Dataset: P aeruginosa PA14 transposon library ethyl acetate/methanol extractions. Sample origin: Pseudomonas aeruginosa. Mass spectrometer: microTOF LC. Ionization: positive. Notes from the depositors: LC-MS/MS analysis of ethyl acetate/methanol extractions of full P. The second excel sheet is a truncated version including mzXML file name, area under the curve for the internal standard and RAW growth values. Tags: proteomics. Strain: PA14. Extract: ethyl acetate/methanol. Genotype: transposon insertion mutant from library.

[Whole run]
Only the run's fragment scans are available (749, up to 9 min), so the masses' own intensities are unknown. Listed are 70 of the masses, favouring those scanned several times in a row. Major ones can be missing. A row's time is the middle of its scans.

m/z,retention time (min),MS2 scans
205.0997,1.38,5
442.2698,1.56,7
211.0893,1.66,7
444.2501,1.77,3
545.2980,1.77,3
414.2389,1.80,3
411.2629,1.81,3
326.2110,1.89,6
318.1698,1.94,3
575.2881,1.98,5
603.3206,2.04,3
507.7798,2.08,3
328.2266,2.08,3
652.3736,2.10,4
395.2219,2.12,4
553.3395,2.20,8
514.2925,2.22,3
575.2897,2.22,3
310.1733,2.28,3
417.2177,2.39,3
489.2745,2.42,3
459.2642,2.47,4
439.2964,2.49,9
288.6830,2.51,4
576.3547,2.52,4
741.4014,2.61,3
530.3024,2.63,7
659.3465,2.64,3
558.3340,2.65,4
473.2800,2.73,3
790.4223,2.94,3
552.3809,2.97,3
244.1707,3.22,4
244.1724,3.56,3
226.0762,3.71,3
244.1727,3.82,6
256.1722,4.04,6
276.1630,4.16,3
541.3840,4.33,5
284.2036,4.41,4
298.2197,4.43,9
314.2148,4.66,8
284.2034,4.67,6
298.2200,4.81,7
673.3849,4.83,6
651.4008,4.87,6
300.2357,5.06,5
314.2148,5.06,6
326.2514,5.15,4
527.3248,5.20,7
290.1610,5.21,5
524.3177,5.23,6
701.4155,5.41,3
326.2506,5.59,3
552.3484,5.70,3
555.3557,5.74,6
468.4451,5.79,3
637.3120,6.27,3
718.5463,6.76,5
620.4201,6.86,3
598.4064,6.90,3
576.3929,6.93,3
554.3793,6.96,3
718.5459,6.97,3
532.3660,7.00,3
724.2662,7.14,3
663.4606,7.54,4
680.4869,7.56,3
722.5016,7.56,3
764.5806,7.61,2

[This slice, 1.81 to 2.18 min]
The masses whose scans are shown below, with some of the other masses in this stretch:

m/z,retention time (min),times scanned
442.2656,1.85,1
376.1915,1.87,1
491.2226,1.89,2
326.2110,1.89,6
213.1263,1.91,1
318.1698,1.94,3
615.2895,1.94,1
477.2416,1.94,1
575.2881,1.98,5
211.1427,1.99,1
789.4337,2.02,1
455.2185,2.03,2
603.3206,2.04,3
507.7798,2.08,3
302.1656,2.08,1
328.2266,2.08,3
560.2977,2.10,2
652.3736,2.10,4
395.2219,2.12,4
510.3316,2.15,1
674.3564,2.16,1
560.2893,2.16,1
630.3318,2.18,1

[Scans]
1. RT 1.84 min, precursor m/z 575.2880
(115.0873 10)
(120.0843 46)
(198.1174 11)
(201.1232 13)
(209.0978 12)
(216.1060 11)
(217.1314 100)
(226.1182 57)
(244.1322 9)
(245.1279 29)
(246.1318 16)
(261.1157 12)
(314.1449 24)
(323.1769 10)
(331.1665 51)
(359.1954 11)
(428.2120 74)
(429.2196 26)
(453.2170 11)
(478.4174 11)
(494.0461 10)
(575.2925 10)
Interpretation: [M+H]+ of C27H38N6O8; a weak lead is NC(=O)CCC(NC(=O)C1CCCN1C(=O)C1CCCN1C(=O)C(N)Cc1ccccc1)C(=O)NC(CO)C(=O)O or something close to it. A better scan would help confirm this.
Assigned peaks:
- 453.2170 C24H29N4O5+
- 314.1449 C12H20N5O5+
- 246.1318 C11H20NO5+
- 245.1279 C14H17N2O2+
- 244.1322 C15H18NO2+
- 226.1182 C10H16N3O3+
- 201.1232 C9H17N2O3+
- 115.0873 C5H11N2O+

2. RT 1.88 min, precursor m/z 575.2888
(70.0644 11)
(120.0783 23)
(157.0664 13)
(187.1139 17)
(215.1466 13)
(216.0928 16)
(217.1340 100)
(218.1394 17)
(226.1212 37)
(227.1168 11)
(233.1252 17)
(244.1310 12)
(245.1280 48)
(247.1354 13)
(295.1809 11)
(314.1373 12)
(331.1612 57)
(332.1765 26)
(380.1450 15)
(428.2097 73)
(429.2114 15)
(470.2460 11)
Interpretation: Ion formula probably C27H39N6O8+. A better scan would help confirm this.
Assigned peaks:
- 470.2460 C22H36N3O8+
- 295.1809 C19H23N2O+
- 245.1280 C14H17N2O2+
- 233.1252 C8H17N4O4+
- 227.1168 C14H15N2O+
- 217.1340 C13H17N2O+
- 187.1139 C13H15O+
- 157.0664 C11H9O+
- 70.0644 C4H8N+
Candidates for C27H38N6O8 [M+H]+, with the chance of each:
- NC(=O)CCC(NC(=O)C1CCCN1C(=O)C1CCCN1C(=O)C(N)Cc1ccccc1)C(=O)NC(CO)C(=O)O, p=0.24
- other, p=0.76

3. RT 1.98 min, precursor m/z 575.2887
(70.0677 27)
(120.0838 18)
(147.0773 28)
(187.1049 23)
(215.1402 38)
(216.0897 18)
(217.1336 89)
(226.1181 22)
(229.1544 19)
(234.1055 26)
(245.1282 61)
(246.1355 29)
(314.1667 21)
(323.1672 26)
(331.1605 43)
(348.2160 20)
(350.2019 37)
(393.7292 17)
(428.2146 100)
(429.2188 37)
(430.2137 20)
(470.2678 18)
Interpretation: [M+H]+ of C27H38N6O8; a weak lead is NC(=O)CCC(NC(=O)C1CCCN1C(=O)C1CCCN1C(=O)C(N)Cc1ccccc1)C(=O)NC(CO)C(=O)O or something close to it. A better scan would help confirm this.
Assigned peaks:
- 470.2678 C26H36N3O5+
- 350.2019 C13H28N5O6+
- 245.1282 C14H17N2O2+
- 229.1544 C11H21N2O3+
- 226.1181 C10H16N3O3+
- 217.1336 C13H17N2O+
- 215.1402 C10H19N2O3+
- 147.0773 C5H11N2O3+

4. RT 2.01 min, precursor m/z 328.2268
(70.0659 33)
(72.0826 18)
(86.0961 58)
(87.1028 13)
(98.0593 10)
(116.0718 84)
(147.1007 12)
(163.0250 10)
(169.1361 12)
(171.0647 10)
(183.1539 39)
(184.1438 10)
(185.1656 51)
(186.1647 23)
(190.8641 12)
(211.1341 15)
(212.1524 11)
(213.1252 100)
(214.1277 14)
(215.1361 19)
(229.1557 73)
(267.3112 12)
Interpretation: Ion formula probably C16H30N3O4+. A better scan would help confirm this.
Assigned peaks:
- 229.1557 C11H21N2O3+
- 211.1341 C12H19O3+
- 185.1656 C10H21N2O+
- 184.1438 C9H18N3O+
- 171.0647 C8H11O4+
- 147.1007 C7H15O3+
- 116.0718 C5H10NO2+
- 98.0593 C5H8NO+
- 86.0961 C5H12N+
- 72.0826 C4H10N+
- 70.0659 C4H8N+
Candidates for C16H29N3O4 [M+H]+, with the chance of each:
- CCC(C)C(NC(=O)C1CCCN1C(=O)C(N)C(C)C)C(=O)O, p=0.08
- Diprotin B, CC(C)CC(NC(=O)C1CCCN1C(=O)C(N)C(C)C)C(=O)O, p=0.08
- Ile-Pro-Val, CCC(C)C(N)C(=O)N1CCCC1C(=O)NC(C(=O)O)C(C)C, p=0.04
- other, p=0.80

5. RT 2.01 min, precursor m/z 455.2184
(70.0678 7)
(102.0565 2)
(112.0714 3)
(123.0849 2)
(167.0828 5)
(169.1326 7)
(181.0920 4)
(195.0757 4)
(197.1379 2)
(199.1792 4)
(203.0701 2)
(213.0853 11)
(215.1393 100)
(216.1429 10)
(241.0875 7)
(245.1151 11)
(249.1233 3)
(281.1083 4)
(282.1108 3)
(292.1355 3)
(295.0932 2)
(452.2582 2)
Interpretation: C20H31N4O8+; most likely C20H30N4O8 as [M+H]+. No structure assigned. A better scan would help confirm this.
Assigned peaks:
- 281.1083 C8H17N4O7+
- 241.0875 C15H13O3+
- 215.1393 C10H19N2O3+
- 199.1792 C11H23N2O+
- 181.0920 C4H13N4O4+
- 169.1326 C9H17N2O+
- 167.0828 C8H11N2O2+
Candidates for C20H30N4O8 [M+H]+, with the chance of each:
- CC(C)C(NC(=O)C1CCCN1C(=O)C(CCC(=O)O)NC(=O)C1CCC(=O)N1)C(=O)O (in silico), p=0.18
- other, p=0.82

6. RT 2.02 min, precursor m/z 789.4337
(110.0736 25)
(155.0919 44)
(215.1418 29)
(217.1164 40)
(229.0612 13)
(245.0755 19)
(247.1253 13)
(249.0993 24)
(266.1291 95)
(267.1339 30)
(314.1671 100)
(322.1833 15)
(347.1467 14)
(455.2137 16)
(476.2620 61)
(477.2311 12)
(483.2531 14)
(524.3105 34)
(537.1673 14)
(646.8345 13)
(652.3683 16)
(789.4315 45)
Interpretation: Ion formula probably C36H57N10O10+. A better scan would help confirm this.
Assigned peaks:
- 789.4315 C36H57N10O10+ (precursor)
- 537.1673 C20H25N8O10+
- 215.1418 C15H19O+
- 155.0919 C6H11N4O+

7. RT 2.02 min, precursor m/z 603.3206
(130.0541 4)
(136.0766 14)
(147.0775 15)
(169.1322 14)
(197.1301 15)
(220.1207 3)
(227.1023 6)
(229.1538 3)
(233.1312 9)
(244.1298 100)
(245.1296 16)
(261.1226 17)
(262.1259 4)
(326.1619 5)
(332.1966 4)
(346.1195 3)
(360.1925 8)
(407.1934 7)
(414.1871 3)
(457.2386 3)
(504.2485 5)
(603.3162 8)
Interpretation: [M+H]+ of C29H42N6O8; probably CC(C)C(N)C(=O)N1CCCC1C(=O)NC(Cc1ccc(O)cc1)C(=O)N1CCCC1C(=O)NC(CCC(N)=O)C(=O)O or a near isomer.
Assigned peaks:
- 603.3162 C29H43N6O8+ (precursor)
- 504.2485 C24H34N5O7+
- 261.1226 C14H17N2O3+
- 244.1298 C10H18N3O4+
- 233.1312 C18H17+
- 147.0775 C5H11N2O3+
- 136.0766 C8H10NO+

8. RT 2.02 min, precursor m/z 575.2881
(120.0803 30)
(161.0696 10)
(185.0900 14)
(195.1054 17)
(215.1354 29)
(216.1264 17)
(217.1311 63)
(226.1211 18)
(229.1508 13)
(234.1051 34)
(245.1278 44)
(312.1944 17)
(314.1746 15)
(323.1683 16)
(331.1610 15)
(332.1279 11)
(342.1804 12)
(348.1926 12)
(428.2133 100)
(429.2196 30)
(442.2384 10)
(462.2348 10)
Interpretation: [M+H]+ of C27H38N6O8; a weak lead is NC(=O)CCC(NC(=O)C1CCCN1C(=O)C1CCCN1C(=O)C(N)Cc1ccccc1)C(=O)NC(CO)C(=O)O or something close to it. Class: Polypeptides. A better scan would help confirm this.
Assigned peaks:
- 462.2348 C22H32N5O6+
- 332.1279 C16H18N3O5+
- 245.1278 C14H17N2O2+
- 234.1051 C15H12N3+
- 120.0803 C8H10N+

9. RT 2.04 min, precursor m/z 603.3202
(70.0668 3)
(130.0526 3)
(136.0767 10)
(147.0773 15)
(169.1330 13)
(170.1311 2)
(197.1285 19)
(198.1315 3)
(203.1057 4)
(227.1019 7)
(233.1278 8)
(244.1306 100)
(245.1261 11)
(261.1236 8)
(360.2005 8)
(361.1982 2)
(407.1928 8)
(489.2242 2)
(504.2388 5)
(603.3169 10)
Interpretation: [M+H]+ of C29H42N6O8; probably CC(C)C(N)C(=O)N1CCCC1C(=O)NC(Cc1ccc(O)cc1)C(=O)N1CCCC1C(=O)NC(CCC(N)=O)C(=O)O or a near isomer.
Assigned peaks:
- 603.3169 C29H43N6O8+ (precursor)
- 504.2388 C25H34N3O8+
- 261.1236 C14H17N2O3+
- 233.1278 C13H17N2O2+
- 197.1285 C10H17N2O2+
- 169.1330 C9H17N2O+
- 147.0773 C5H11N2O3+
- 136.0767 C8H10NO+

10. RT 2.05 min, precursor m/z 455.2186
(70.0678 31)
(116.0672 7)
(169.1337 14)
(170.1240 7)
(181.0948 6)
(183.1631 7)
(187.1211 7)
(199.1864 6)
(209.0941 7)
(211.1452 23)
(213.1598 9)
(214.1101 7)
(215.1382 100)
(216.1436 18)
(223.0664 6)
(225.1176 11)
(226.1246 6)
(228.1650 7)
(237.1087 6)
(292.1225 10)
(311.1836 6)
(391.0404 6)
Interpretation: C20H31N4O8+; most likely C20H30N4O8 as [M+H]+. No structure assigned. A better scan would help confirm this.
Assigned peaks:
- 237.1087 C8H17N2O6+
- 226.1246 C15H16NO+
- 225.1176 C6H17N4O5+
- 223.0664 C5H11N4O6+
- 215.1382 C10H19N2O3+
- 213.1598 C11H21N2O2+
- 211.1452 C11H19N2O2+
- 169.1337 C9H17N2O+
Candidates for C20H30N4O8 [M+H]+, with the chance of each:
- CC(C)C(NC(=O)C1CCCN1C(=O)C(CCC(=O)O)NC(=O)C1CCC(=O)N1)C(=O)O (in silico), p=0.18
- other, p=0.82

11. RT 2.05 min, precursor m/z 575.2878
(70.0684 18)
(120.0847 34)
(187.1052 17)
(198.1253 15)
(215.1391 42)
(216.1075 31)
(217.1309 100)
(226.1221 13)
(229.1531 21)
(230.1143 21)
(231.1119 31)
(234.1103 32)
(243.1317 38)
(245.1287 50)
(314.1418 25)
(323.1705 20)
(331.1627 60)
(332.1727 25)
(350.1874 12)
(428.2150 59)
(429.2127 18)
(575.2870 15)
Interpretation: [M+H]+ of C27H38N6O8; probably NC(=O)CCC(NC(=O)C1CCCN1C(=O)C1CCCN1C(=O)C(N)Cc1ccccc1)C(=O)NC(CO)C(=O)O or a near isomer. A better scan would help confirm this.
Assigned peaks:
- 575.2870 C27H39N6O8+ (precursor)
- 245.1287 C14H17N2O2+
- 231.1119 C13H15N2O2+
- 230.1143 C9H16N3O4+
- 229.1531 C11H21N2O3+
- 226.1221 C15H16NO+
- 216.1075 C7H14N5O3+
- 215.1391 C10H19N2O3+

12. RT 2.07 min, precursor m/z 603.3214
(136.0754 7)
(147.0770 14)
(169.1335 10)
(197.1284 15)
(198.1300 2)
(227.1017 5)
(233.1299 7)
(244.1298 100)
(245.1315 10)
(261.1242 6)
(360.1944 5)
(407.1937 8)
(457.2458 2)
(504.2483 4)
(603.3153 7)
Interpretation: [M+H]+ of C29H42N6O8; probably CC(C)C(N)C(=O)N1CCCC1C(=O)NC(Cc1ccc(O)cc1)C(=O)N1CCCC1C(=O)NC(CCC(N)=O)C(=O)O or a near isomer.
Assigned peaks:
- 603.3153 C29H43N6O8+ (precursor)
- 504.2483 C24H34N5O7+
- 244.1298 C10H18N3O4+
- 197.1284 C10H17N2O2+
- 169.1335 C9H17N2O+
- 147.0770 C5H11N2O3+
- 136.0754 C8H10NO+

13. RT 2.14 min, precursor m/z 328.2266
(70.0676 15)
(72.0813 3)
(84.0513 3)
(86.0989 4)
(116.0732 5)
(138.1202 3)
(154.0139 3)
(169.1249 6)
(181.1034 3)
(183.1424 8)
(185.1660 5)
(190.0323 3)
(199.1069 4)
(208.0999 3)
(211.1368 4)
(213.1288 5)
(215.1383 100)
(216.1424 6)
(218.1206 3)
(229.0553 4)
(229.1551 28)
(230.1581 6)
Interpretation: C16H30N3O4+; most likely C16H29N3O4 as [M+H]+. No structure assigned. A better scan would help confirm this.
Assigned peaks:
- 229.1551 C11H21N2O3+
- 215.1383 C10H19N2O3+
- 213.1288 C15H17O+
- 185.1660 C10H21N2O+
Candidates for C16H29N3O4 [M+H]+, with the chance of each:
- Ile-Pro-Val, CCC(C)C(N)C(=O)N1CCCC1C(=O)NC(C(=O)O)C(C)C, p=0.17
- Leu-Pro-Val, CC(C)CC(N)C(=O)N1CCCC1C(=O)NC(C(=O)O)C(C)C, p=0.09
- other, p=0.74

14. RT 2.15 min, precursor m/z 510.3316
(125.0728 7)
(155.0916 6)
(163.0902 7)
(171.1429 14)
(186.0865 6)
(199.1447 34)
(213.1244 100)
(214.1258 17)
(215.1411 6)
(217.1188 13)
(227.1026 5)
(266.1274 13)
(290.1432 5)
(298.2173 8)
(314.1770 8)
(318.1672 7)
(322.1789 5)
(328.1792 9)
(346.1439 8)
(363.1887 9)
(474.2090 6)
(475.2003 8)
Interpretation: [M+H]+ of C25H43N5O6; probably CC(C)C(N)C(=O)NC(C(=O)NC(C(=O)N1CCCC1C(=O)N1CCCC1C(=O)O)C(C)C)C(C)C or a near isomer. A better scan would help confirm this.
Assigned peaks:
- 363.1887 C19H27N2O5+
- 328.1792 C16H26NO6+
- 322.1789 C16H24N3O4+
- 298.2173 C20H28NO+
- 290.1432 C10H20N5O5+
- 227.1026 C10H15N2O4+
- 217.1188 C9H17N2O4+
- 213.1244 C10H17N2O3+
- 199.1447 C10H19N2O2+
- 186.0865 C7H12N3O3+
- 155.0916 C6H11N4O+

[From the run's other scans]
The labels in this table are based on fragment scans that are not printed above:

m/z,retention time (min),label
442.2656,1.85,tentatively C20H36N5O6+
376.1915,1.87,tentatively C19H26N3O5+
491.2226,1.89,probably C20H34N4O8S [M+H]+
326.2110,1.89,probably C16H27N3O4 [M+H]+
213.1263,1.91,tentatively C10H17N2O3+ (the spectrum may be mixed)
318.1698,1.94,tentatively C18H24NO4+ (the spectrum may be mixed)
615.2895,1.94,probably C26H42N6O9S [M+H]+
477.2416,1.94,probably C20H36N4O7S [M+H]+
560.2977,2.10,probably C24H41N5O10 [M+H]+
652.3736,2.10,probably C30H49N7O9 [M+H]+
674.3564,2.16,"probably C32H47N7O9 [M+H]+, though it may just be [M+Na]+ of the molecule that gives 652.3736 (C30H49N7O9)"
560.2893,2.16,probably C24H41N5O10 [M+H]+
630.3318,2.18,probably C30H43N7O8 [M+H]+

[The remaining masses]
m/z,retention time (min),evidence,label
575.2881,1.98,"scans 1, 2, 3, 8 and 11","likely NC(=O)CCC(NC(=O)C1CCCN1C(=O)C1CCCN1C(=O)C(N)Cc1ccccc1)C(=O)NC(CO)C(=O)O or an isomer, C27H38N6O8 [M+H]+"
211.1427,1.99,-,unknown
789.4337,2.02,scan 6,tentatively C36H57N10O10+
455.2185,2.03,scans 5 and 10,probably C20H30N4O8 [M+H]+
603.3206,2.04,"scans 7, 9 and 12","likely CC(C)C(N)C(=O)N1CCCC1C(=O)NC(Cc1ccc(O)cc1)C(=O)N1CCCC1C(=O)NC(CCC(N)=O)C(=O)O or an isomer, C29H42N6O8 [M+H]+"
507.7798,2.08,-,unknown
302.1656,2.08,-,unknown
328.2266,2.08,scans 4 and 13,probably C16H29N3O4 [M+H]+
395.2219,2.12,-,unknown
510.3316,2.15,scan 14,"likely CC(C)C(N)C(=O)NC(C(=O)NC(C(=O)N1CCCC1C(=O)N1CCCC1C(=O)O)C(C)C)C(C)C or an isomer, C25H43N5O6 [M+H]+"